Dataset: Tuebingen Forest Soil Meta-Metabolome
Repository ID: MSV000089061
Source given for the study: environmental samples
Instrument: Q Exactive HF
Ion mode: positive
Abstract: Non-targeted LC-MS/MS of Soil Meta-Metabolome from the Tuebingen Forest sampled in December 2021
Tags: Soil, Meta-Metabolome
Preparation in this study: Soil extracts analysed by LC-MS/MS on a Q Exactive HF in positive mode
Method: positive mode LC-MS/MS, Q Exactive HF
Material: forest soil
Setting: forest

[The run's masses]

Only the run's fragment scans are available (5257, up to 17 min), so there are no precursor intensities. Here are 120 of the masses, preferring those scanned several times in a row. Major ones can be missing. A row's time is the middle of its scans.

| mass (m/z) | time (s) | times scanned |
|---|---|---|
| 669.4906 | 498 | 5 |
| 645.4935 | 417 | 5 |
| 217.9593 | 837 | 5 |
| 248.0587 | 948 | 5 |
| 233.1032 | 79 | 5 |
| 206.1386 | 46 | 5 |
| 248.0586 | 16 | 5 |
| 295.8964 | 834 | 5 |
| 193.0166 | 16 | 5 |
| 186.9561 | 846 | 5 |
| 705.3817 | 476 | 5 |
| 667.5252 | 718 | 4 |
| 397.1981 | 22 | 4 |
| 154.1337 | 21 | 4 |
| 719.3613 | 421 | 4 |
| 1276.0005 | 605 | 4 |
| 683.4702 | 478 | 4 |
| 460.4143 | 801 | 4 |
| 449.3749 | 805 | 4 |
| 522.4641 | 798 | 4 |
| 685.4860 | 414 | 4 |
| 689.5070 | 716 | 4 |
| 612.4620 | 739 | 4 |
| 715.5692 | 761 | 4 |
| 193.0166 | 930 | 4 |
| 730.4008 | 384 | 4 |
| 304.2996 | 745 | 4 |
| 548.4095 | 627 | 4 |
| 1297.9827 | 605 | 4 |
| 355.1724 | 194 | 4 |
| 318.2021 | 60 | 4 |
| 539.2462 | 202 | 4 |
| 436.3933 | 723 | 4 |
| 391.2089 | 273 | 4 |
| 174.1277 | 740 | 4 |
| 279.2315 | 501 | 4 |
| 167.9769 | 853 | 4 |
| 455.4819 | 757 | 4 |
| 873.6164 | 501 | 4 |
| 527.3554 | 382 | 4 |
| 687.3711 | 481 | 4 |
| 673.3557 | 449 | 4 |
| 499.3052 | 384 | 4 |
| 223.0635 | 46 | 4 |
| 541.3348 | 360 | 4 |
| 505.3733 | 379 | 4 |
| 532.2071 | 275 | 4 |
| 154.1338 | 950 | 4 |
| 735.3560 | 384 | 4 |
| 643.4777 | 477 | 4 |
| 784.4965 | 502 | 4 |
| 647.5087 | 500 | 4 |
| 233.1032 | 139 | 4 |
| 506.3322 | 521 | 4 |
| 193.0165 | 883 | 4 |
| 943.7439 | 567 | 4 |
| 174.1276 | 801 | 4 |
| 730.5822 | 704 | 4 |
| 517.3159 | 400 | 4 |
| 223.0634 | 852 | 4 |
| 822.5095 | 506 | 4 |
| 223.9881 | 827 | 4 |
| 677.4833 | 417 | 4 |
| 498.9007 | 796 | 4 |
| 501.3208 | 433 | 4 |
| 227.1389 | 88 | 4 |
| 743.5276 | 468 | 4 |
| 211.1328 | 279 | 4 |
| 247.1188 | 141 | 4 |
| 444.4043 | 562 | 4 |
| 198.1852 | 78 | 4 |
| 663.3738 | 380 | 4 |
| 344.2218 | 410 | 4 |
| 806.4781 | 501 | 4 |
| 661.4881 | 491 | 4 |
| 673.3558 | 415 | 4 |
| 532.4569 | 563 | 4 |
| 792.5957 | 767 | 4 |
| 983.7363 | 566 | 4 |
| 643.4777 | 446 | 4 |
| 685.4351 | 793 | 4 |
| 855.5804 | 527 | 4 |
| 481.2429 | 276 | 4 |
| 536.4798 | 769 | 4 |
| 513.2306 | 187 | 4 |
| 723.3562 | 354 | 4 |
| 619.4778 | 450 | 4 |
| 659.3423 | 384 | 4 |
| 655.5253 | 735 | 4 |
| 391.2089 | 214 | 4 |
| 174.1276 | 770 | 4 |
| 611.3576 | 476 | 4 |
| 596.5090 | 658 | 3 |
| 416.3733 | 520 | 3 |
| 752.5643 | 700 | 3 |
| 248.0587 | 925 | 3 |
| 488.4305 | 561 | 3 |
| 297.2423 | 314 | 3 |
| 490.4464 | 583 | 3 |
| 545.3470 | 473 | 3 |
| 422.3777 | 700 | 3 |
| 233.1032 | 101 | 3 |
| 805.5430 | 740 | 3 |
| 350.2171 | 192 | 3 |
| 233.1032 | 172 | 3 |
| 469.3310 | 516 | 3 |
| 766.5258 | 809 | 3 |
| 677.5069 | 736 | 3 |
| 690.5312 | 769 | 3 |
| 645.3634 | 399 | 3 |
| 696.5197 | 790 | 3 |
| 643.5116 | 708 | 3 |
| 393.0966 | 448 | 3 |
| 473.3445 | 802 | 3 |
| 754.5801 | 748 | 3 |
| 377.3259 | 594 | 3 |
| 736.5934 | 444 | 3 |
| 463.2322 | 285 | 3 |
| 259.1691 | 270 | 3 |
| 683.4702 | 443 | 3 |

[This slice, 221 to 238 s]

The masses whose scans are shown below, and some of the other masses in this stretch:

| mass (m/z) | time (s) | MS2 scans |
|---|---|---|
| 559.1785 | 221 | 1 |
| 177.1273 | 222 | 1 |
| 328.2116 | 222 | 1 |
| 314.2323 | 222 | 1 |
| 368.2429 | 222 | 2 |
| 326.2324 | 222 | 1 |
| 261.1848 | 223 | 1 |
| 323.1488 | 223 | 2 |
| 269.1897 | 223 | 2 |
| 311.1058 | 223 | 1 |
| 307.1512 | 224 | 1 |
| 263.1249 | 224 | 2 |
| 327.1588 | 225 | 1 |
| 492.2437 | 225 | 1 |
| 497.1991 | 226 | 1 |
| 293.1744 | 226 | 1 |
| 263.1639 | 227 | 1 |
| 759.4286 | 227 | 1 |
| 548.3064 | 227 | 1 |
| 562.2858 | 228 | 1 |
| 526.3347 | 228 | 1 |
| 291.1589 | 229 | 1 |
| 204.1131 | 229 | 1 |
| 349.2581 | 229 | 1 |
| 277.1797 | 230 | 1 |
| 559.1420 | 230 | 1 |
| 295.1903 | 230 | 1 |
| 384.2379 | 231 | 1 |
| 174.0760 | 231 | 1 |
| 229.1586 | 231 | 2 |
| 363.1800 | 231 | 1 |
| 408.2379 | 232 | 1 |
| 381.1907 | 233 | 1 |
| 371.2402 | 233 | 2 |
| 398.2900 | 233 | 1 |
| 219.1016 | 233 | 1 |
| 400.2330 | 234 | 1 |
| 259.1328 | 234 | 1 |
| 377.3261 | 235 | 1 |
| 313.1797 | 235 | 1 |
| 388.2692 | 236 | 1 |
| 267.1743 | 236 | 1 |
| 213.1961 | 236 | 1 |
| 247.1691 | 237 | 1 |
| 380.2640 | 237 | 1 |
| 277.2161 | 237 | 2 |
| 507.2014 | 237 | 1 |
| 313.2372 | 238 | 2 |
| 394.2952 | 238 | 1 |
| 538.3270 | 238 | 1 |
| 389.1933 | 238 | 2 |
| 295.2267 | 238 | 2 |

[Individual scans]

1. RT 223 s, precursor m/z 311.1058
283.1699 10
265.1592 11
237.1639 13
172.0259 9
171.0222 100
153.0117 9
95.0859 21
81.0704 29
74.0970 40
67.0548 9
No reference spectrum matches. No confident formula. Low-mass fragments fit 95.0859 C7H11+, 81.0704 C6H9+.

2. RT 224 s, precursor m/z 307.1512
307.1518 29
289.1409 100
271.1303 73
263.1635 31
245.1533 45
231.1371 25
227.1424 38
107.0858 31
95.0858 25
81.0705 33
Best ion formula, uncertain: C15H24NaO5+.
Annotated peaks:
  81.0705 C6H9+
  95.0858 C7H11+
  107.0858 C8H11+
  289.1409 C15H22NaO4+
  307.1518 C15H24NaO5+ (precursor)

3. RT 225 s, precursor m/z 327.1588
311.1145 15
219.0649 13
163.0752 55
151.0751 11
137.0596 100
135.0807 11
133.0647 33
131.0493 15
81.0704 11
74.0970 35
Ion formula C20H23O4+; adduct and structure open.
Annotated peaks:
  81.0704 C6H9+
  131.0493 C9H7O+
  133.0647 C9H9O+
  135.0807 C9H11O+
  137.0596 C8H9O2+
  151.0751 C9H11O2+
  163.0752 C10H11O2+
  219.0649 C12H11O4+

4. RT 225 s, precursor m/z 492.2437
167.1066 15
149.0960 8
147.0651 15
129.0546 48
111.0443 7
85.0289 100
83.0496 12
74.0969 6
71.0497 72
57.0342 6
Likely formula C22H34O11 ([M+NH4]+, ion C22H38NO11+). Likely class: Organooxygen compounds.
Annotated peaks:
  57.0342 C3H5O+
  71.0497 C4H7O+
  83.0496 C5H7O+
  85.0289 C4H5O2+
  111.0443 C6H7O2+
  129.0546 C6H9O3+
  147.0651 C6H11O4+
  149.0960 C10H13O+
  167.1066 C10H15O2+

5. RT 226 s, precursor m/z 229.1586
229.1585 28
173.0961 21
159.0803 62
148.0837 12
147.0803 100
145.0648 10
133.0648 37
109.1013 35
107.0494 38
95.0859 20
Ion formula C16H21O+; adduct and structure open.
Annotated peaks:
  95.0859 C7H11+
  107.0494 C7H7O+
  109.1013 C8H13+
  133.0648 C9H9O+
  145.0648 C10H9O+
  147.0803 C10H11O+
  159.0803 C11H11O+
  173.0961 C12H13O+
  229.1585 C16H21O+ (precursor)

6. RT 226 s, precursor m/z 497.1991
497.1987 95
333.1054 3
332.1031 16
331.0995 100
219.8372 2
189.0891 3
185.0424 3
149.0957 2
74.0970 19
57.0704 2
Comes out with scan 4, and the two masses fit one molecule, C22H34O11, as [M+NH4]+ there and [M+Na]+ here. The ion is then C22H34NaO11+.
Annotated peaks:
  331.0995 C12H20NaO9+
  497.1987 C22H34NaO11+ (precursor)

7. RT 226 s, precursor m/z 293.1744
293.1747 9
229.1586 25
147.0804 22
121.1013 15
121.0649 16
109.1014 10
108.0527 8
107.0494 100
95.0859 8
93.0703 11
Likely formula C17H24O4 ([M+H]+, ion C17H25O4+).
Annotated peaks:
  93.0703 C7H9+
  95.0859 C7H11+
  107.0494 C7H7O+
  109.1014 C8H13+
  121.0649 C8H9O+
  147.0804 C10H11O+
  229.1586 C16H21O+
  293.1747 C17H25O4+ (precursor)
Ranked candidates for C17H24O4 [M+H]+:
  CC1(C(=O)O)CCCC2(C)C1CCC1=CC(=O)CCC12O 0.33
  Aquilarabietic acid K, CC1(C(=O)O)CCCC2(C)C3CCC(=O)CC3C(=O)CC12 0.03
  not listed 0.64

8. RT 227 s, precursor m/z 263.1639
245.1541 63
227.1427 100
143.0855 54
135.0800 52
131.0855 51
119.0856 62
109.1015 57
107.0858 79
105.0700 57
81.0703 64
Ion formula C16H23O3+; adduct and structure open.
Annotated peaks:
  81.0703 C6H9+
  105.0700 C8H9+
  107.0858 C8H11+
  109.1015 C8H13+
  119.0856 C9H11+
  135.0800 C9H11O+
  143.0855 C11H11+
  227.1427 C16H19O+
  245.1541 C16H21O2+

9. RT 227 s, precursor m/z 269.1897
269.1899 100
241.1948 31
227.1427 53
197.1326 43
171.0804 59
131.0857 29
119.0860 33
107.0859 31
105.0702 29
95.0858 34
Ion formula C19H25O+; adduct and structure open.
Annotated peaks:
  95.0858 C7H11+
  105.0702 C8H9+
  107.0859 C8H11+
  119.0860 C9H11+
  171.0804 C12H11O+
  197.1326 C15H17+
  227.1427 C16H19O+
  241.1948 C18H25+
  269.1899 C19H25O+ (precursor)

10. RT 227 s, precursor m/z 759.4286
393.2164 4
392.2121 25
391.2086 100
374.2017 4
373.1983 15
Ion formula C40H64NaO12+; adduct and structure open. Likely class: Macrolides and analogues.
Annotated peaks:
  373.1983 C20H30NaO5+
  391.2086 C20H32NaO6+

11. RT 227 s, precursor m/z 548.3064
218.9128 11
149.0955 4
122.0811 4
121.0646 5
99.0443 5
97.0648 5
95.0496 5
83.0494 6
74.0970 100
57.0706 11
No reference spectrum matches. Ranked ion formulas (unconfirmed): C26H46NO11+, score 0.67. Under C26H46NO11+: fragment formulas: 149.0955 C10H13O+, 121.0646 C8H9O+, 99.0443 C5H7O2+, 97.0648 C6H9O+, 95.0496 C6H7O+, 83.0494 C5H7O+, 57.0706 C4H9+.

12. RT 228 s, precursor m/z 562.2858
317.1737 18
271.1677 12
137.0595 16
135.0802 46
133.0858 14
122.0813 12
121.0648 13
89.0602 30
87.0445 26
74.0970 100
Best ion formula, uncertain: C26H44NO12+.
Annotated peaks:
  74.0970 C4H12N+
  87.0445 C4H7O2+
  89.0602 C4H9O2+
  121.0648 C8H9O+
  122.0813 C4H12NO3+
  135.0802 C9H11O+
  137.0595 C8H9O2+

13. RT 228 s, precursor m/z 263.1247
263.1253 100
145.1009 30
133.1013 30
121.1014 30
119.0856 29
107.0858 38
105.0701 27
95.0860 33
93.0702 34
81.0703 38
Likely formula C13H20O4 ([M+Na]+, ion C13H20NaO4+).
Annotated peaks:
  81.0703 C6H9+
  93.0702 C7H9+
  95.0860 C7H11+
  105.0701 C8H9+
  107.0858 C8H11+
  119.0856 C9H11+
  263.1253 C13H20NaO4+ (precursor)

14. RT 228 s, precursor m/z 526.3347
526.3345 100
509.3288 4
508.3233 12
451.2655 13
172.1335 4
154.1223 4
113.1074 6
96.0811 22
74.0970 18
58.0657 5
Tentatively the lipid HexCer 20:1;O2 (C26H49NO8, [M+Na]+).
Annotated peaks:
  58.0657 C3H8N+
  74.0970 C4H12N+
  96.0811 C6H10N+
  154.1223 C9H16NO+
  172.1335 C9H18NO2+
  526.3345 C26H49NNaO8+ (precursor)

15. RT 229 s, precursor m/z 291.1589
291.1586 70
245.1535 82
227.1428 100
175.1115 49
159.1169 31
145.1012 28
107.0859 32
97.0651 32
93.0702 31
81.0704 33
Likely formula C17H22O4 ([M+H]+, ion C17H23O4+).
Annotated peaks:
  81.0704 C6H9+
  93.0702 C7H9+
  97.0651 C6H9O+
  107.0859 C8H11+
  175.1115 C12H15O+
  227.1428 C16H19O+
  245.1535 C16H21O2+
  291.1586 C17H23O4+ (precursor)

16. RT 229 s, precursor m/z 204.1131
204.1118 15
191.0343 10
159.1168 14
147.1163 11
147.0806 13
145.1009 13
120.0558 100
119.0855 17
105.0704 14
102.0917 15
Likely formula C11H13N3O ([M+H]+, ion C11H14N3O+).
Annotated peaks:
  105.0704 C8H9+
  119.0855 C9H11+
  120.0558 C6H6N3+
  147.0806 C10H11O+
  204.1118 C11H14N3O+ (precursor)

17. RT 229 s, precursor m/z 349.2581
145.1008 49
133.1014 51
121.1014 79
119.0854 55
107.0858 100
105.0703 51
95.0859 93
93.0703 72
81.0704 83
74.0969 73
Best ion formula, uncertain: C18H37O6+.
Annotated peaks:
  81.0704 C6H9+
  93.0703 C7H9+
  95.0859 C7H11+
  105.0703 C8H9+
  107.0858 C8H11+
  119.0854 C9H11+
Ranked candidates for C18H36O6 [M+H]+:
  9,10,12,13-Tetrahydroxyoctadecanoic acid, CCCCCC(O)C(O)CC(O)C(O)CCCCCCCC(=O)O 0.10
  not listed 0.90

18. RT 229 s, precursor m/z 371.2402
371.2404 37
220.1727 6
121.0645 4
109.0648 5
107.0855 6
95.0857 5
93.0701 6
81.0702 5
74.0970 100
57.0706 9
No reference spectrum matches. No confident formula. Low-mass fragments fit 107.0855 C8H11+, 95.0857 C7H11+, 93.0701 C7H9+, 81.0702 C6H9+, 74.0970 C4H12N+.

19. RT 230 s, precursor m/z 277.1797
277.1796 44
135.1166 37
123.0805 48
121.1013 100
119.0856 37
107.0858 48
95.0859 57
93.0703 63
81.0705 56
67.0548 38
Ion formula C17H25O3+; adduct and structure open.
Annotated peaks:
  67.0548 C5H7+
  81.0705 C6H9+
  93.0703 C7H9+
  95.0859 C7H11+
  107.0858 C8H11+
  119.0856 C9H11+
  123.0805 C8H11O+
  277.1796 C17H25O3+ (precursor)

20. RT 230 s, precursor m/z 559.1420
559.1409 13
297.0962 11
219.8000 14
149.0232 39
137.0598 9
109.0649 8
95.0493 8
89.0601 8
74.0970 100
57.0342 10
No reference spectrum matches. No confident formula. Low-mass fragments fit 149.0232 C8H5O3+, 137.0598 C8H9O2+, 109.0649 C7H9O+, 95.0493 C6H7O+, 89.0601 C4H9O2+. Possible markers: 149.0232 (phthalate).

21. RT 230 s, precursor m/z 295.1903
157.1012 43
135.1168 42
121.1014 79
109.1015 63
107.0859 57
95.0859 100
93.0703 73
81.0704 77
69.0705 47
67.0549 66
Ion formula C17H27O4+; adduct and structure open.
Annotated peaks:
  67.0549 C5H7+
  69.0705 C5H9+
  81.0704 C6H9+
  93.0703 C7H9+
  95.0859 C7H11+
  107.0859 C8H11+
  109.1015 C8H13+
  157.1012 C12H13+

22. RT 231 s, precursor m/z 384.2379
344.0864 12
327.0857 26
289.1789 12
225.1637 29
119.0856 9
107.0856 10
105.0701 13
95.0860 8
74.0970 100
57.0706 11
Best ion formula, uncertain: C20H34NO6+.
Annotated peaks:
  57.0706 C4H9+
  95.0860 C7H11+
  105.0701 C8H9+
  107.0856 C8H11+
  119.0856 C9H11+
  225.1637 C17H21+

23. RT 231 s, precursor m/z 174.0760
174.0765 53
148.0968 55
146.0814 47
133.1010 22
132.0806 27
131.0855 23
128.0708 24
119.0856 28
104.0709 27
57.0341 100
Ion formula C7H12NO4+; adduct and structure open.

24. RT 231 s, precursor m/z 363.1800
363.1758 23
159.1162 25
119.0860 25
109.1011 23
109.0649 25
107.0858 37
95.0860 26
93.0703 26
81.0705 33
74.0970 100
Ion formula C20H27O6+; adduct and structure open.
Annotated peaks:
  81.0705 C6H9+
  93.0703 C7H9+
  95.0860 C7H11+
  107.0858 C8H11+
  109.0649 C7H9O+
  109.1011 C8H13+
  119.0860 C9H11+

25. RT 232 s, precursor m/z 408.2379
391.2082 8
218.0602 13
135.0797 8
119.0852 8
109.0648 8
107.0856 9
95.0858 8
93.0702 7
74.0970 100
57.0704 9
Ion formula C22H34NO6+; adduct and structure open.
Annotated peaks:
  57.0704 C4H9+
  93.0702 C7H9+
  95.0858 C7H11+
  107.0856 C8H11+
  109.0648 C7H9O+
  119.0852 C9H11+
  135.0797 C9H11O+
  218.0602 C15H8NO+

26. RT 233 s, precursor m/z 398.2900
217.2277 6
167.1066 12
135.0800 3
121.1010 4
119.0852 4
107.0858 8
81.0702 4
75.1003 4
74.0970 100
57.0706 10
Best ion formula, uncertain: C22H40NO5+.
Annotated peaks:
  57.0706 C4H9+
  107.0858 C8H11+
  167.1066 C10H15O2+

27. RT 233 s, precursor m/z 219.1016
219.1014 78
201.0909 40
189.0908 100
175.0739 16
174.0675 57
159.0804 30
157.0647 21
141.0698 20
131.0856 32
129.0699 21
Ion formula C13H15O3+; adduct and structure open.
Annotated peaks:
  129.0699 C10H9+
  141.0698 C11H9+
  157.0647 C11H9O+
  159.0804 C11H11O+
  174.0675 C11H10O2+•
  189.0908 C12H13O2+
  201.0909 C13H13O2+
  219.1014 C13H15O3+ (precursor)

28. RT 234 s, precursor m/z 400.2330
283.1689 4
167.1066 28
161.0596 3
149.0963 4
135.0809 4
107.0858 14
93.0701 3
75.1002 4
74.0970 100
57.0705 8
Best ion formula, uncertain: C20H34NO7+.
Annotated peaks:
  57.0705 C4H9+
  107.0858 C8H11+
  135.0809 C9H11O+
  149.0963 C10H13O+
  167.1066 C10H15O2+

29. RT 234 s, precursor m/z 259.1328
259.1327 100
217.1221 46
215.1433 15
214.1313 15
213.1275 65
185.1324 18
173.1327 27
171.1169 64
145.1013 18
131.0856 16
Ion formula C16H19O3+; adduct and structure open.
Annotated peaks:
  171.1169 C13H15+
  173.1327 C13H17+
  185.1324 C14H17+
  213.1275 C15H17O+
  215.1433 C15H19O+
  217.1221 C14H17O2+
  259.1327 C16H19O3+ (precursor)

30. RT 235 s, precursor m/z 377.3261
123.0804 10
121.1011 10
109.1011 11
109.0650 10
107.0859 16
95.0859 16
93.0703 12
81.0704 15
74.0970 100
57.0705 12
Best ion formula, uncertain: C21H45O5+. This spectrum alone may not be enough to confirm it.

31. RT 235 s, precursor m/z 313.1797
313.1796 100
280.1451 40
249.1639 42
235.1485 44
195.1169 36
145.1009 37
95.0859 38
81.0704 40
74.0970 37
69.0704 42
Ion formula C20H25O3+; adduct and structure open.
Annotated peaks:
  69.0704 C5H9+
  81.0704 C6H9+
  95.0859 C7H11+
  195.1169 C15H15+
  235.1485 C18H19+
  249.1639 C19H21+
  280.1451 C19H20O2+•
  313.1796 C20H25O3+ (precursor)

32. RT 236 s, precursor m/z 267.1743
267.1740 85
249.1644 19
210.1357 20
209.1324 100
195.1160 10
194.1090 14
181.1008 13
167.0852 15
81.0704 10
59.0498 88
Ion formula C19H23O+; adduct and structure open.
Annotated peaks:
  59.0498 C3H7O+
  81.0704 C6H9+
  167.0852 C13H11+
  181.1008 C14H13+
  194.1090 C15H14+•
  209.1324 C16H17+
  249.1644 C19H21+
  267.1740 C19H23O+ (precursor)

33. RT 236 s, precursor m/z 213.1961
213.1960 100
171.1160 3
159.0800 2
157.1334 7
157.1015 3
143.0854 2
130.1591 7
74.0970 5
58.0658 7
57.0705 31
Likely formula C12H24N2O ([M+H]+, ion C12H25N2O+).
Annotated peaks:
  57.0705 C4H9+
  58.0658 C3H8N+
  74.0970 C4H12N+
  130.1591 C8H20N+
  157.1334 C8H17N2O+
  213.1960 C12H25N2O+ (precursor)

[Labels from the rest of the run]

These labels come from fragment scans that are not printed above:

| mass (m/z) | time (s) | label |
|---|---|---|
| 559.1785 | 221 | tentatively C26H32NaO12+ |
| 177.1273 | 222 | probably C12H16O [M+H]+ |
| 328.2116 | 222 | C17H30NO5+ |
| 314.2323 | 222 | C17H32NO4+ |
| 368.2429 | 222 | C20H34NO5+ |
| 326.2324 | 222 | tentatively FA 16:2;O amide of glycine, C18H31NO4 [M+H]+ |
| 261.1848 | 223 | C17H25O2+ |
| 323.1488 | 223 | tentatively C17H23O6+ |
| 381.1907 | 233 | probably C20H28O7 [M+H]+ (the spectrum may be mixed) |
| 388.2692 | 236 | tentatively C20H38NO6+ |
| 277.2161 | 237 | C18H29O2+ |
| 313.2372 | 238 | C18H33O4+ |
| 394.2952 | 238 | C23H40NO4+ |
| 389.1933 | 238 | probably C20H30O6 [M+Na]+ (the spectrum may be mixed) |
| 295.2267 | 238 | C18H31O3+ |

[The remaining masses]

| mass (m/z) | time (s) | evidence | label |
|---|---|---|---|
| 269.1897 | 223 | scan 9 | C19H25O+ |
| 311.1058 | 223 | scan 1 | unassigned |
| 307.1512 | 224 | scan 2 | tentatively C15H24NaO5+ |
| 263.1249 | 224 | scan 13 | probably C13H20O4 [M+Na]+ |
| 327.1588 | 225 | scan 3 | C20H23O4+ |
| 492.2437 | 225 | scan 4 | probably C22H34O11 [M+NH4]+ |
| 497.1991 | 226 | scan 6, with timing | probably [M+Na]+ of the molecule that gives 492.2437 (C22H34O11) |
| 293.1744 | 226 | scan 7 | probably C17H24O4 [M+H]+ |
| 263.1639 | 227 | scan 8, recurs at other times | C16H23O3+ (perhaps background, or a peak's tail) |
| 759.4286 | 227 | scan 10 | C40H64NaO12+ |
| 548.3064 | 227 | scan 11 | unassigned |
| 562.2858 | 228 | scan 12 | tentatively C26H44NO12+ |
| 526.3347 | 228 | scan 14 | tentatively HexCer 20:1;O2, C26H49NO8 [M+Na]+ |
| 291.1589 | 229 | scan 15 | probably C17H22O4 [M+H]+ |
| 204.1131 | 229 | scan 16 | probably C11H13N3O [M+H]+ |
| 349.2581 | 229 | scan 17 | tentatively C18H37O6+ |
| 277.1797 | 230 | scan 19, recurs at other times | C17H25O3+ (perhaps background, or a peak's tail) |
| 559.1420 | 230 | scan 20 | unassigned |
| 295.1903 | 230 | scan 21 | C17H27O4+ |
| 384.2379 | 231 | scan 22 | tentatively C20H34NO6+ |
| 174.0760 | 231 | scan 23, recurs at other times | probably C7H12NO4+ (perhaps background, or a peak's tail) |
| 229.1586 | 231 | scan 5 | C16H21O+ |
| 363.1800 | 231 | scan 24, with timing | probably [M+H-H2O]+ of the molecule that gives 381.1907 (C20H28O7) |
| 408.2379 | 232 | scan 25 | C22H34NO6+ |
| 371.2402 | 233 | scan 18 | unassigned |
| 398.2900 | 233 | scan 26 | tentatively C22H40NO5+ |
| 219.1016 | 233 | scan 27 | C13H15O3+ |
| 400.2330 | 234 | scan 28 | tentatively C20H34NO7+ |
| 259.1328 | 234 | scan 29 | C16H19O3+ |
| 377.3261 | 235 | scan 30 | tentatively C21H45O5+ |
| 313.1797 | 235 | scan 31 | C20H25O3+ |
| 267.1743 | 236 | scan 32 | C19H23O+ |
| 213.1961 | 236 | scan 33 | probably C12H24N2O [M+H]+ |
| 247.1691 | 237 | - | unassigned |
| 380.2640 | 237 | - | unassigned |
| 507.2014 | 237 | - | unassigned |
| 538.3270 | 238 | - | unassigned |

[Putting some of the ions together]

- At 225 s, 2 masses probably come from one molecule, C22H34O11: 492.2437 [M+NH4]+ and 497.1991 [M+Na]+.
- At 233 s, 2 masses probably come from one molecule, C20H28O7: 381.1907 [M+H]+ and 363.1800 [M+H-H2O]+.